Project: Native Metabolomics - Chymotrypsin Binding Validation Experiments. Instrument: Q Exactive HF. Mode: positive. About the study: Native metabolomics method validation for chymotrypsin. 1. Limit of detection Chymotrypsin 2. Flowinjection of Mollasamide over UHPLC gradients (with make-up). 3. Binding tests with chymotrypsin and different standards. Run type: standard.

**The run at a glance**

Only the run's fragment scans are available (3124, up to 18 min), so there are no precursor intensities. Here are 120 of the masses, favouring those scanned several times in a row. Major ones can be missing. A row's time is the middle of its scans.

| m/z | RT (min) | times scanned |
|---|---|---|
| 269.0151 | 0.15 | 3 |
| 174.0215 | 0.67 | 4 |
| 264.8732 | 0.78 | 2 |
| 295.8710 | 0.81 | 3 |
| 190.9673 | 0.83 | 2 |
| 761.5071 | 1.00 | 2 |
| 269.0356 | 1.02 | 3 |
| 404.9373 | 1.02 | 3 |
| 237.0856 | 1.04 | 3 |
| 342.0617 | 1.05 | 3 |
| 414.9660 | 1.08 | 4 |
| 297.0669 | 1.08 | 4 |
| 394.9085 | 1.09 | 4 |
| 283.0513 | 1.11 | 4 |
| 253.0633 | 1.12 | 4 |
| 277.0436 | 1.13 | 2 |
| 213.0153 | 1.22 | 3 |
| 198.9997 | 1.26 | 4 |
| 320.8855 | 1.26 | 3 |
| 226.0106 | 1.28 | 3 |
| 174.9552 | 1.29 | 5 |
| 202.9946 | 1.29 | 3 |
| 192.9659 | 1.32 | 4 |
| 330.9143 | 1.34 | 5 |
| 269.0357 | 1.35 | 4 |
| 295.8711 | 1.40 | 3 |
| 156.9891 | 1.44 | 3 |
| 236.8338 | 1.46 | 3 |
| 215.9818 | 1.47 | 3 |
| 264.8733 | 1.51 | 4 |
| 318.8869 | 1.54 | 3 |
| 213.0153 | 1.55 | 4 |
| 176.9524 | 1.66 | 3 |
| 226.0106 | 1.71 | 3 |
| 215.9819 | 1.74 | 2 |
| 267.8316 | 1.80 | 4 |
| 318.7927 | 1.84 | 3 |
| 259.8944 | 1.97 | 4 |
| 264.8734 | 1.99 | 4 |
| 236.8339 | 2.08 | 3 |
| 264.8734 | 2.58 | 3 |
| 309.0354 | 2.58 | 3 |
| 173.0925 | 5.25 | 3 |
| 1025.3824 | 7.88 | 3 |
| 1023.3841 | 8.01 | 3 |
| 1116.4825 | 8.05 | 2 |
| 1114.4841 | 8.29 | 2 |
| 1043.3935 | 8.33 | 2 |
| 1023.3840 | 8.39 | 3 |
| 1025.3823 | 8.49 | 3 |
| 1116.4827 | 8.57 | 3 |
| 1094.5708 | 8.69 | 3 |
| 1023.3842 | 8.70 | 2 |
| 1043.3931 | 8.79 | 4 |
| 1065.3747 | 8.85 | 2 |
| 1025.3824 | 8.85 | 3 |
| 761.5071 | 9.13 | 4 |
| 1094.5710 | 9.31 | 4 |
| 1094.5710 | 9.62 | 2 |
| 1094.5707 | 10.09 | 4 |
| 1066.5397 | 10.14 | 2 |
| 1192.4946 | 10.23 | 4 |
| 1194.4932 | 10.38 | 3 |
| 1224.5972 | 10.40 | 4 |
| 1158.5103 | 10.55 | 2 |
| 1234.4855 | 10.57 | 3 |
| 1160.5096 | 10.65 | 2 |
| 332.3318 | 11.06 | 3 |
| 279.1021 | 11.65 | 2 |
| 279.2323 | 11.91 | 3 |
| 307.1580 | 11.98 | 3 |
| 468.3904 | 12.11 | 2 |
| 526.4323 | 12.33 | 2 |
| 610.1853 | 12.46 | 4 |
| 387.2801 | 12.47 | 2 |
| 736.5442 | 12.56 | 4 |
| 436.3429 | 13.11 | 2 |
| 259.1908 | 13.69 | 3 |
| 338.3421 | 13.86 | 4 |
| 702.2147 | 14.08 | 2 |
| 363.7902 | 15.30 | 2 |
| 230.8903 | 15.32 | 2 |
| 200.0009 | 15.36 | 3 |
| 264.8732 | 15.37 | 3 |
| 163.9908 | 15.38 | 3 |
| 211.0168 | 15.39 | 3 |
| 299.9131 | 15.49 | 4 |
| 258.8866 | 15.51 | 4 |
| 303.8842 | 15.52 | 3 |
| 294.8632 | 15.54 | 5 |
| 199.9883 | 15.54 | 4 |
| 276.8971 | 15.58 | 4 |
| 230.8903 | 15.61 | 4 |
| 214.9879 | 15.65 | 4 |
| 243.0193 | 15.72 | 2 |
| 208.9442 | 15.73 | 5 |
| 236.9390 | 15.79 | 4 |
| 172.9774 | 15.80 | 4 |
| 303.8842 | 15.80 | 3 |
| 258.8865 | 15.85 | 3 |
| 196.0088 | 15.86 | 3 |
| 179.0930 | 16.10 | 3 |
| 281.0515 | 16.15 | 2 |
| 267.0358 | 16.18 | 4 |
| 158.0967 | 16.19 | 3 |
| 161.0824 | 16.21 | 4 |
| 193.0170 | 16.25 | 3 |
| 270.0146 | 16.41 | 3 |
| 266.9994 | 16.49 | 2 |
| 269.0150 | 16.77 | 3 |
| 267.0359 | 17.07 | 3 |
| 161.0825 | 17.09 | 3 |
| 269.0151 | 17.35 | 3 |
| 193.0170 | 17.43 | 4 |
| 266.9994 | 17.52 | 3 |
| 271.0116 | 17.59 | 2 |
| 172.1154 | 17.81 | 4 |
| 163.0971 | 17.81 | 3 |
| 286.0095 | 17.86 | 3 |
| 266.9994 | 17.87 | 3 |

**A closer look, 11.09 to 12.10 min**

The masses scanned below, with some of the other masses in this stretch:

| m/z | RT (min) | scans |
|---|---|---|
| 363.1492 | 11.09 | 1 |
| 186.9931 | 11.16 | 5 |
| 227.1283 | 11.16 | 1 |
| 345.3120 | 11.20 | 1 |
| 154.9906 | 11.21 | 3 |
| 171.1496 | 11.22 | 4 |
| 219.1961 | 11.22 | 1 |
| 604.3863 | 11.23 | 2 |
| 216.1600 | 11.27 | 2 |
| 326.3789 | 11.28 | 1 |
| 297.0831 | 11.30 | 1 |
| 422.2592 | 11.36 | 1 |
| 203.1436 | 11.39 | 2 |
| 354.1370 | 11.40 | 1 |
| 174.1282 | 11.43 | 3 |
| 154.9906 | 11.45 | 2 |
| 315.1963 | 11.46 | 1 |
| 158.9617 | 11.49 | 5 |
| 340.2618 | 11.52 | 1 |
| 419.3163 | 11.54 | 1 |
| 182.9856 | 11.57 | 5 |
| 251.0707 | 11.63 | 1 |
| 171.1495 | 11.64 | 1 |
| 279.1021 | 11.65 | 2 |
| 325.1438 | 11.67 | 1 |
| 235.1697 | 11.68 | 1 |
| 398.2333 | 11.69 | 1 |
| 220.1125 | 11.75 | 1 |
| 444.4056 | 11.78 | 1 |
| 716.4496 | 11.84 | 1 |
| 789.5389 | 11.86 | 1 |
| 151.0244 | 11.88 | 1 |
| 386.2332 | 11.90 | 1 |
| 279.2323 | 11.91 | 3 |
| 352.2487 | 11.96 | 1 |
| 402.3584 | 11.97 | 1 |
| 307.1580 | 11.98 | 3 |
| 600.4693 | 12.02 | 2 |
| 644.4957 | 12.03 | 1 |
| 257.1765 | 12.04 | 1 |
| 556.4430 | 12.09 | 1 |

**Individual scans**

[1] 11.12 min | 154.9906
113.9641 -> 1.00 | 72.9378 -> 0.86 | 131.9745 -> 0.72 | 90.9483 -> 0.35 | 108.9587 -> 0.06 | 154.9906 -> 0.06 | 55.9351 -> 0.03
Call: Reads as inorganic or metal-containing ion.

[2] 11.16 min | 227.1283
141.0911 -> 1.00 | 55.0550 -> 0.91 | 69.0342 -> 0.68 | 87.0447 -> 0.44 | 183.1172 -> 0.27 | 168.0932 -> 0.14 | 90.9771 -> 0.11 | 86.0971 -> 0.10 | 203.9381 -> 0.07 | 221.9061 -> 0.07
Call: Fragments with one fitting formula: 87.0447 C4H7O2+, 86.0971 C5H12N+, 69.0342 C4H5O+. Formula: undetermined. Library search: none.

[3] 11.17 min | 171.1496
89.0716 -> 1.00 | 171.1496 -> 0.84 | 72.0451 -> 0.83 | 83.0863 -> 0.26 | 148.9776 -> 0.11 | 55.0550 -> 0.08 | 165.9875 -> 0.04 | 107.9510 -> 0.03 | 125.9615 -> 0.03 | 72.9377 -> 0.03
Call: Fragment formulas: 89.0716 C3H9N2O+, 83.0863 C6H11+, 72.0451 C3H6NO+. C9H19N2O+; most likely C9H18N2O as [M+H]+. No structure assigned.
Structure candidates for C9H18N2O [M+H]+, most likely first: 3-Cyclohexyl-1,1-dimethylurea, CN(C)C(=O)NC1CCCCC1 24% | not listed 76%

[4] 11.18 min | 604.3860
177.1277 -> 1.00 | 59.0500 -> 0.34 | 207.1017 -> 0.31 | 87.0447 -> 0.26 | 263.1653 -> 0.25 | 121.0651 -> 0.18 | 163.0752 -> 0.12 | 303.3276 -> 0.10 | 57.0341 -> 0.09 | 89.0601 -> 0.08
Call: Fragment formulas: 207.1017 C12H15O3+, 177.1277 C12H17O+, 87.0447 C4H7O2+, 59.0500 C3H7O+. [M+NH4]+ of C34H50O8: Cc1cc(CCC(=O)OCCOCCOCCOC(=O)CCc2cc(C)c(O)c(C(C)(C)C)c2)cc(C(C)(C)C)c1O, or an isomer much like it.
Structure candidates for C34H50O8 [M+NH4]+, most likely first: Cc1cc(CCC(=O)OCCOCCOCCOC(=O)CCc2cc(C)c(O)c(C(C)(C)C)c2)cc(C(C)(C)C)c1O 42% | CCCCc1cc(CCC(=O)OCCOCCOCCOC(=O)CCc2cc(C)c(O)c(CCCC)c2)cc(C)c1O 6% | CCC(C)c1cc(CCC(=O)OCCOCCOCCOC(=O)CCc2cc(C)c(O)c(C(C)CC)c2)cc(C)c1O 4% | not listed 48%

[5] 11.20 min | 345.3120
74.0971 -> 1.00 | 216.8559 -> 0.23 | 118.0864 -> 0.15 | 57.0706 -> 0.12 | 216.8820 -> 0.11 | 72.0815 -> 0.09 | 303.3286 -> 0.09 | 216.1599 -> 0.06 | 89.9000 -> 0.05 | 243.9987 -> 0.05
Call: Fragments with one fitting formula: 118.0864 C5H12NO2+, 74.0971 C4H12N+, 72.0815 C4H10N+. Tentative formulas, best first: C19H41N2O3+ 0.36. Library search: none.

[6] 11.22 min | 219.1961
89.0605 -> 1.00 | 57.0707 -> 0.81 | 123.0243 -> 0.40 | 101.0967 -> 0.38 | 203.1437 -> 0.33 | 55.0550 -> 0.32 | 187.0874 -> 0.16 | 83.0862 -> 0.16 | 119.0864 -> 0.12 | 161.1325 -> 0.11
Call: Assigned product ions: 101.0967 C6H13O+, 83.0862 C6H11+, 57.0707 C4H9+, 55.0550 C4H7+. C12H27O3+; most likely C12H26O3 as [M+H]+. No structure assigned.
Structure candidates for C12H26O3 [M+H]+, most likely first: 1-[2-(2-butoxyethoxy)ethoxy]butane, CCCCOCCOCCOCCCC 36% | not listed 64%

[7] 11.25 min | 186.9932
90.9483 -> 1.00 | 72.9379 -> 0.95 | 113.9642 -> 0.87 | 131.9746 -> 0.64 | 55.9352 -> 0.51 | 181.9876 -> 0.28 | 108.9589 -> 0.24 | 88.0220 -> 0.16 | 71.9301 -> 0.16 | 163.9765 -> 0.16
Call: Reads as inorganic or metal-containing ion.

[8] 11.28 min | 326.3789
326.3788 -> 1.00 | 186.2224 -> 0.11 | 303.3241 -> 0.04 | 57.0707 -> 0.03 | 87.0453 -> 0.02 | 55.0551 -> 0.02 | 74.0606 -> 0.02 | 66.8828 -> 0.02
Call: Fragments: 186.2224 C12H28N+, 57.0707 C4H9+, 55.0551 C4H7+. The ion is C22H48N+.

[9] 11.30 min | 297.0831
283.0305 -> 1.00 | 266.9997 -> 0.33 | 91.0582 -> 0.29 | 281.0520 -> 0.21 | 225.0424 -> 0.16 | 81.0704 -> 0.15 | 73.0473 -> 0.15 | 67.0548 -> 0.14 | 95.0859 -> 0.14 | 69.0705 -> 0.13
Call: Fragments with one fitting formula: 95.0859 C7H11+, 81.0704 C6H9+, 69.0705 C5H9+, 67.0548 C5H7+. Formula: undetermined. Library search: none.

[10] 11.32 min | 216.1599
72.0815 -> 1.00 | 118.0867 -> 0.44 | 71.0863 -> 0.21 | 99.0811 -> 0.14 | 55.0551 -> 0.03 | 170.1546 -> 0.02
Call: C11H22NO3+; most likely C11H21NO3 as [M+H]+. No structure assigned.

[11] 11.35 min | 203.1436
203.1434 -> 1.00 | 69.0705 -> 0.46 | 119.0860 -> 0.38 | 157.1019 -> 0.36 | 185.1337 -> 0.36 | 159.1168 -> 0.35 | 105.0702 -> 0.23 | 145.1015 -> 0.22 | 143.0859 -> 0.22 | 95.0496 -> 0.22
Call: Fragment formulas: 185.1337 C14H17+, 157.1019 C12H13+, 119.0860 C9H11+, 69.0705 C5H9+. The ion is C14H19O+.

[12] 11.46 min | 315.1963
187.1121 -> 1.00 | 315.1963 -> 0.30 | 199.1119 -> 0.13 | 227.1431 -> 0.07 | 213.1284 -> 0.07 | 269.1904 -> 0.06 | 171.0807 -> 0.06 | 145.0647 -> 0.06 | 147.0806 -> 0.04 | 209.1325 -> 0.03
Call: Fragment formulas: 269.1904 C19H25O+, 227.1431 C16H19O+, 213.1284 C15H17O+, 199.1119 C14H15O+, 187.1121 C13H15O+, 171.0807 C12H11O+. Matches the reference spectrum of 1,4a-dimethyl-9-oxo-7-propan-2-yl-3,4,10,10a-tetrahydro-2H-phenanthrene-1-carboxylic acid. Formula C20H26O3, ion [M+H]+, structure CC(C)c1ccc2c(c1)C(=O)CC1C(C)(C(=O)O)CCCC21C.

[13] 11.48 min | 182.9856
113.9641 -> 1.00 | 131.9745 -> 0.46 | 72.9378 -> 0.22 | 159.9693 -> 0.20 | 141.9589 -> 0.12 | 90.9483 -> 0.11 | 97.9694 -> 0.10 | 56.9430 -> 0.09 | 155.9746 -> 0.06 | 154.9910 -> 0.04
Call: Reads as inorganic or metal-containing ion.

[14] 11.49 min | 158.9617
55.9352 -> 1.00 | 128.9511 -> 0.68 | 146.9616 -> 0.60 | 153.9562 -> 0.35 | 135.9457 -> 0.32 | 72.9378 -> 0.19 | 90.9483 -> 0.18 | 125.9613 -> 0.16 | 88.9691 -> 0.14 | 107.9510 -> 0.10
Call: Reads as salt cluster ion.

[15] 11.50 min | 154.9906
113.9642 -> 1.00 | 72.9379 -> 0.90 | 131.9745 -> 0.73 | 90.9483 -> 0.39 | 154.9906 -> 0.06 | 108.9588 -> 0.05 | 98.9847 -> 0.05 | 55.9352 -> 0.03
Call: Reads as inorganic or metal-containing ion.

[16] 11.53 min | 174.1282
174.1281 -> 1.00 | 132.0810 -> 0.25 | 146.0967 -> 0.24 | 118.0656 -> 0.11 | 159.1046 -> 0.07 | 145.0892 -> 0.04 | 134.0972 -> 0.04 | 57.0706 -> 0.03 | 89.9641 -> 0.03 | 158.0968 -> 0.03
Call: Losses from the precursor: C2H4 to 146.0967, C3H6 to 132.0810, C4H8 to 118.0656. [M+H]+ of C12H15N, probably 2,2,4-Trimethyl-1,2-dihydroquinoline, CC1=CC(C)(C)Nc2ccccc21. Class: Quinolines and derivatives.
Structure candidates for C12H15N [M+H]+, most likely first: 2,2,4-Trimethyl-1,2-dihydroquinoline, CC1=CC(C)(C)Nc2ccccc21 83% | not listed 17%

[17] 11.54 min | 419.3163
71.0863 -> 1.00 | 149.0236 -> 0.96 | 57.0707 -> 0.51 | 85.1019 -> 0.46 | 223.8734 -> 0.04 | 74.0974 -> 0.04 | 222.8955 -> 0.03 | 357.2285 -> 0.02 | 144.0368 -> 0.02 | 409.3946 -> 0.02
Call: Fragments with one fitting formula: 149.0236 C8H5O3+, 85.1019 C6H13+, 71.0863 C5H11+. Formula: undetermined. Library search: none.

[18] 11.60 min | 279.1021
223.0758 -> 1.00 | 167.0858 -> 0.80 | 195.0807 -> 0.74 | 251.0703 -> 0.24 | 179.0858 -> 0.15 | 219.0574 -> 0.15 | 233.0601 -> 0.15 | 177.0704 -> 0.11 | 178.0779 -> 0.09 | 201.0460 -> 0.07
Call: Fragments: 223.0758 C15H11O2+, 167.0858 C13H11+. C18H15O3+; most likely C18H14O3 as [M+H]+. No structure assigned.
Structure candidates for C18H14O3 [M+H]+, most likely first: 2-ethoxy-3-phenylnaphthalene-1,4-dione, CCOC1=C(c2ccccc2)C(=O)c2ccccc2C1=O 34% | 2-ethoxy-6-phenylnaphthalene-1,4-dione, CCOC1=CC(=O)c2cc(-c3ccccc3)ccc2C1=O 12% | 2-(4-ethoxyphenyl)naphthalene-1,4-dione, CCOc1ccc(C2=CC(=O)c3ccccc3C2=O)cc1 5% | 2-ethoxy-5-phenylnaphthalene-1,4-dione, CCOC1=CC(=O)c2c(cccc2-c2ccccc2)C1=O 3% | not listed 46%

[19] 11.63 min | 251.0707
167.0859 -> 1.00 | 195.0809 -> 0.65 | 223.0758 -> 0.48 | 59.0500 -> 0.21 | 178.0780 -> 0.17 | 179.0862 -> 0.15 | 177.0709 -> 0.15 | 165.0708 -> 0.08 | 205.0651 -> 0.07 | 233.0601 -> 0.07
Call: Fragments: 223.0758 C15H11O2+, 195.0809 C14H11O+, 179.0862 C14H11+, 177.0709 C14H9+, 167.0859 C13H11+, 165.0708 C13H9+. The ion is C16H11O3+.

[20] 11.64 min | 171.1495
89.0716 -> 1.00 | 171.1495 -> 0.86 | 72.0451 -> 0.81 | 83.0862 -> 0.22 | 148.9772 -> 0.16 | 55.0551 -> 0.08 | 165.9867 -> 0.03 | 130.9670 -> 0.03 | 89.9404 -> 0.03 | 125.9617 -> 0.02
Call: Peaks explained: 89.0716 C3H9N2O+, 83.0862 C6H11+, 72.0451 C3H6NO+, 55.0551 C4H7+. C9H19N2O+; most likely C9H18N2O as [M+H]+. No structure assigned.
Structure candidates for C9H18N2O [M+H]+, most likely first: 3-Cyclohexyl-1,1-dimethylurea, CN(C)C(=O)NC1CCCCC1 24% | not listed 76%

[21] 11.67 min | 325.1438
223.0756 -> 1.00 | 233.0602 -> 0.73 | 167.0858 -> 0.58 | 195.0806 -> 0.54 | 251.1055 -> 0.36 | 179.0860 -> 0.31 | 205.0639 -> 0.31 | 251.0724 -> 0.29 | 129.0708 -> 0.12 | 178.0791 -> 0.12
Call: C20H21O4+; most likely C20H20O4 as [M+H]+. No structure assigned.
Structure candidates for C20H20O4 [M+H]+, most likely first: diethyl (E)-2,3-diphenylbut-2-enedioate, CCOC(=O)C(=C(C(=O)OCC)c1ccccc1)c1ccccc1 34% | not listed 66%

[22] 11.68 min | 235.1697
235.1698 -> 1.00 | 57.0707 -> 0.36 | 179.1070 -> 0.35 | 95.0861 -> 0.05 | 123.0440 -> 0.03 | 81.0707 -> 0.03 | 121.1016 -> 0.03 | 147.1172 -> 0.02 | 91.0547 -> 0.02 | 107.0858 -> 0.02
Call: Losses from the precursor: C4H8 to 179.1070. [M+H]+ of C15H22O2; best candidate, uncertain: 3,5-Ditert-butyl-4-hydroxybenzaldehyde, CC(C)(C)c1cc(C=O)cc(C(C)(C)C)c1O.
Structure candidates for C15H22O2 [M+H]+, most likely first: 3,5-Ditert-butyl-4-hydroxybenzaldehyde, CC(C)(C)c1cc(C=O)cc(C(C)(C)C)c1O 58% | 3,5-Di-tert-butylsalicylaldehyde, CC(C)(C)c1cc(C=O)c(O)c(C(C)(C)C)c1 6% | not listed 36%

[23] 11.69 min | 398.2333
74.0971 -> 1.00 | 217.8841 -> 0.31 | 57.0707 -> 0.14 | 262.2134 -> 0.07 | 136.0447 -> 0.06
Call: Fragment formulas: 74.0971 C4H12N+, 57.0707 C4H9+. Best ion formula, uncertain: C24H32NO4+.
Structure candidates for C24H31NO4 [M+H]+, most likely first: CCCCC1OC(=O)c2cc(OCc3ccc(CN(CC)CC)c(O)c3)ccc21 12% | CCCCC1OC(=O)c2cc(OCc3cccc(CN(CC)CC)c3O)ccc21 4% | not listed 84%

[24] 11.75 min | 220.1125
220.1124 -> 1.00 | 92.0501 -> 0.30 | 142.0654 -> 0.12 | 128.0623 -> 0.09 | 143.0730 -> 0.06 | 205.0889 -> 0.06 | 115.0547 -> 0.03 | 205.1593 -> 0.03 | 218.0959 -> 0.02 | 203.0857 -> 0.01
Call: Losses from the precursor: C6H6 to 142.0654. Fragment formulas: 142.0654 C10H8N+, 115.0547 C9H7+, 92.0501 C6H6N+. [M+H]+ of C16H13N; best candidate, uncertain: N-Phenyl-1-naphthylamine, c1ccc(Nc2cccc3ccccc23)cc1. Class: Naphthalenes.
Structure candidates for C16H13N [M+H]+, most likely first: N-Phenyl-1-naphthylamine, c1ccc(Nc2cccc3ccccc23)cc1 53% | N-phenyl-3H-naphthalen-2-imine, C1=c2ccccc2=CC(=Nc2ccccc2)C1 22% | not listed 25%

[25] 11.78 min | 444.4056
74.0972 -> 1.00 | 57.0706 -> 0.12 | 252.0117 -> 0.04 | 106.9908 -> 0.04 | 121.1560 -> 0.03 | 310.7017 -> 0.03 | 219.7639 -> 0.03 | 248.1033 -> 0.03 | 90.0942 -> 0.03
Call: Fragments: 74.0972 C4H12N+, 57.0706 C4H9+. Best ion formula, uncertain: C26H54NO4+.

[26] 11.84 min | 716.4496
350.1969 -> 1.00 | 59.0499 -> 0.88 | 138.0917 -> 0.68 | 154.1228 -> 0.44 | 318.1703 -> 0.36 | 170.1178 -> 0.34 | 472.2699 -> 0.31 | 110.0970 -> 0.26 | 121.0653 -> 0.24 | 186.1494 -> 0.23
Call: Fragments with one fitting formula: 170.1178 C9H16NO2+, 138.0917 C8H12NO+, 121.0653 C8H9O+, 110.0970 C7H12N+. Formula: undetermined. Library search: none.

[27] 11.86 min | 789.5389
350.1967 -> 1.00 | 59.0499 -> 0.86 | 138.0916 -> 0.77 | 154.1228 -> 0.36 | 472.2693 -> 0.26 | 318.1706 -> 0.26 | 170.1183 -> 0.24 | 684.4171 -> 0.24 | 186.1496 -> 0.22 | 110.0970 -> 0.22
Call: Fragments with one fitting formula: 170.1183 C9H16NO2+, 138.0916 C8H12NO+, 110.0970 C7H12N+. Formula: undetermined. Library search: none.

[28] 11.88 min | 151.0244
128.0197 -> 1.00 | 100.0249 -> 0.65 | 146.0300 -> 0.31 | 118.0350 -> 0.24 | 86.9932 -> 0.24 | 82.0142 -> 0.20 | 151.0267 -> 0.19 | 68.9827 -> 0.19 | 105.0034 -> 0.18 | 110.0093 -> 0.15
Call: Formula: undetermined. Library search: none.

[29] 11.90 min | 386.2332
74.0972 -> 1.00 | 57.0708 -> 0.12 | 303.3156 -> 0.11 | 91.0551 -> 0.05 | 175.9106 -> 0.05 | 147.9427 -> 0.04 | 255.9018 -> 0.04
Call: Fragments with one fitting formula: 74.0972 C4H12N+. Tentative formulas, best first: C23H32NO4+ 0.45. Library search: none.

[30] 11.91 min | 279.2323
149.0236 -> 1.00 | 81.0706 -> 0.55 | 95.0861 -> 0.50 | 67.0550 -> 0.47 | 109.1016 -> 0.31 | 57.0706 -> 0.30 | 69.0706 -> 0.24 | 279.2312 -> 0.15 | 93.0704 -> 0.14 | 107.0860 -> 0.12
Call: Assigned ions: 109.1016 C8H13+, 95.0861 C7H11+, 81.0706 C6H9+, 69.0706 C5H9+, 67.0550 C5H7+, 57.0706 C4H9+. The ion is C18H31O2+. Class: Fatty Acyls.

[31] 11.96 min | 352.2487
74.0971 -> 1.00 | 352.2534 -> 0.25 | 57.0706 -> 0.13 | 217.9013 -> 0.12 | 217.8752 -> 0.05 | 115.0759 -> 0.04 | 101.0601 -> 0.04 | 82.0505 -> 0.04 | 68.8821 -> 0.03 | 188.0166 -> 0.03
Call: Assigned ions: 115.0759 C6H11O2+, 74.0971 C4H12N+, 57.0706 C4H9+. Best ion formula, uncertain: C20H34NO4+.

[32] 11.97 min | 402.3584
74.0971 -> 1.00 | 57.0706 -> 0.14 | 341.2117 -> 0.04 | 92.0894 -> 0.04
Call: Best ion formula, uncertain: C23H48NO4+.

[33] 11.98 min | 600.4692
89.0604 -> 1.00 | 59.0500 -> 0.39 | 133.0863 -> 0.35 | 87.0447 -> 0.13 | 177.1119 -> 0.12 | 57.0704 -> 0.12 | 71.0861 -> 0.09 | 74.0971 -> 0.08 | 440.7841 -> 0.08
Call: Fragments: 133.0863 C6H13O3+, 89.0604 C4H9O2+, 87.0447 C4H7O2+, 71.0861 C5H11+, 59.0500 C3H7O+, 57.0704 C4H9+. [M+NH4]+ of C30H62O10; probably Polidocanol, CCCCCCCCCCCCOCCOCCOCCOCCOCCOCCOCCOCCOCCO or a near isomer. Class: Organooxygen compounds.

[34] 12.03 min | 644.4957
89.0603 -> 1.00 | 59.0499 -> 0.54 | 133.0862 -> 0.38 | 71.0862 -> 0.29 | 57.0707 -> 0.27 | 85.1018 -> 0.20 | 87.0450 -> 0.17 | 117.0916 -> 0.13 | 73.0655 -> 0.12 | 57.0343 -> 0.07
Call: Assigned ions: 133.0862 C6H13O3+, 89.0603 C4H9O2+, 85.1018 C6H13+, 71.0862 C5H11+, 59.0499 C3H7O+, 57.0707 C4H9+. [M+NH4]+ of C32H66O11; a weak lead is CCCCCCCCCCCCOCCOCCOCCOCCOCCOCCOCCOCCOCCOCCO or something close to it.

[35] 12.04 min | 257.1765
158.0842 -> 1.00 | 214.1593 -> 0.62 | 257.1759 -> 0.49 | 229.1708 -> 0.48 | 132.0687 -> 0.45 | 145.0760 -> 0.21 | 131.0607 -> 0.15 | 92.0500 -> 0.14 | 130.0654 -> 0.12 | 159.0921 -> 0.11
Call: Peaks explained: 159.0921 C10H11N2+, 145.0760 C9H9N2+, 131.0607 C8H7N2+, 130.0654 C9H8N+, 92.0500 C6H6N+. Best ion formula, uncertain: C15H21N4+.

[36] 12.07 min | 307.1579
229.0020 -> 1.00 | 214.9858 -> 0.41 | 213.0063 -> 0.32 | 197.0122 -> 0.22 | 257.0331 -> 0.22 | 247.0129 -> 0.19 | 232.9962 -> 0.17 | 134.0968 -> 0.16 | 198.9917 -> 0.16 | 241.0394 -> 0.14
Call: Fragments with one fitting formula: 134.0968 C9H12N+. Formula: undetermined. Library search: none.

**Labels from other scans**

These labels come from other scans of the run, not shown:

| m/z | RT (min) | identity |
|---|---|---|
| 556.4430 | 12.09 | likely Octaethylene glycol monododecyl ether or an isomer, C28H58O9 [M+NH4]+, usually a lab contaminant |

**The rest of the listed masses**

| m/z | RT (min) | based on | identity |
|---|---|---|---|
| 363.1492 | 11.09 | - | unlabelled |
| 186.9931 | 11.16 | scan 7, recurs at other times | probably an inorganic or metal-containing ion (perhaps background, or a peak's tail) |
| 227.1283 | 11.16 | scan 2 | unlabelled |
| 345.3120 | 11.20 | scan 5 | unlabelled |
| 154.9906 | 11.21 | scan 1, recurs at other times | probably an inorganic or metal-containing ion (perhaps background, or a peak's tail) |
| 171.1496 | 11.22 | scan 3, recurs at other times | probably C9H18N2O [M+H]+ (perhaps background, or a peak's tail) |
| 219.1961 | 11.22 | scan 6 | probably C12H26O3 [M+H]+ |
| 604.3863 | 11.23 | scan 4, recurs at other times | Cc1cc(CCC(=O)OCCOCCOCCOC(=O)CCc2cc(C)c(O)c(C(C)(C)C)c2)cc(C(C)(C)C)c1O or an isomer, C34H50O8 [M+NH4]+, usually a lab contaminant (perhaps background, or a peak's tail) |
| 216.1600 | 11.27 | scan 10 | probably C11H21NO3 [M+H]+ |
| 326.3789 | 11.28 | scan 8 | C22H48N+ |
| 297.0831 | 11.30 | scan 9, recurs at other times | unlabelled (perhaps background, or a peak's tail) |
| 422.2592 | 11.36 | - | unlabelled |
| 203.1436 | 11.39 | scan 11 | C14H19O+ |
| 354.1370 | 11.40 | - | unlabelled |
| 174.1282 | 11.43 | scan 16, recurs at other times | likely 2,2,4-Trimethyl-1,2-dihydroquinoline, C12H15N [M+H]+, usually a lab contaminant (perhaps background, or a peak's tail) |
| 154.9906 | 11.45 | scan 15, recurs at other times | probably an inorganic or metal-containing ion (perhaps background, or a peak's tail) |
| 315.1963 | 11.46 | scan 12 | putatively 1,4a-dimethyl-9-oxo-7-propan-2-yl-3,4,10,10a-tetrahydro-2H-phenanthrene-1-carboxylic acid, C20H26O3 [M+H]+ |
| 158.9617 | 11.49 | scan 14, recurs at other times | probably a salt cluster ion (perhaps background, or a peak's tail) |
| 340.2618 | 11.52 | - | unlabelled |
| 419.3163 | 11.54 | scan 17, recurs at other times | unlabelled (perhaps background, or a peak's tail) |
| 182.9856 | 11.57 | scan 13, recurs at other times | probably an inorganic or metal-containing ion (perhaps background, or a peak's tail) |
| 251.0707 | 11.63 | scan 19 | C16H11O3+ |
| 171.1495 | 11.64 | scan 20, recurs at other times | probably C9H18N2O [M+H]+ (perhaps background, or a peak's tail) |
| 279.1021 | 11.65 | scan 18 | probably C18H14O3 [M+H]+ |
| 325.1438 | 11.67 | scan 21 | probably C20H20O4 [M+H]+ |
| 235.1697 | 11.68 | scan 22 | tentatively 3,5-Ditert-butyl-4-hydroxybenzaldehyde, C15H22O2 [M+H]+, usually a lab contaminant |
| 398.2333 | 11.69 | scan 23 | tentatively C24H32NO4+ |
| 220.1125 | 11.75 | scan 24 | tentatively N-Phenyl-1-naphthylamine, C16H13N [M+H]+, usually a lab contaminant |
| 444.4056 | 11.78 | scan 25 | tentatively C26H54NO4+ |
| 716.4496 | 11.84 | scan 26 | unlabelled |
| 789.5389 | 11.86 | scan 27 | unlabelled |
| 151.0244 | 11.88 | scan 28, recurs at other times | unlabelled (perhaps background, or a peak's tail) |
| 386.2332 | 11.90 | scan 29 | unlabelled |
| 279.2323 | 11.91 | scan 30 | C18H31O2+ |
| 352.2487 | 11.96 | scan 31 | tentatively C20H34NO4+ |
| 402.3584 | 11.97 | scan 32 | tentatively C23H48NO4+ |
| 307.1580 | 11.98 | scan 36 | unlabelled |
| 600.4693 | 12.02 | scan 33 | likely Polidocanol or an isomer, C30H62O10 [M+NH4]+, usually a lab contaminant |
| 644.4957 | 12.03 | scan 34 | tentatively CCCCCCCCCCCCOCCOCCOCCOCCOCCOCCOCCOCCOCCOCCO or an isomer, C32H66O11 [M+NH4]+, usually a lab contaminant |
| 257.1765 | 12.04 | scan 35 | tentatively C15H21N4+ |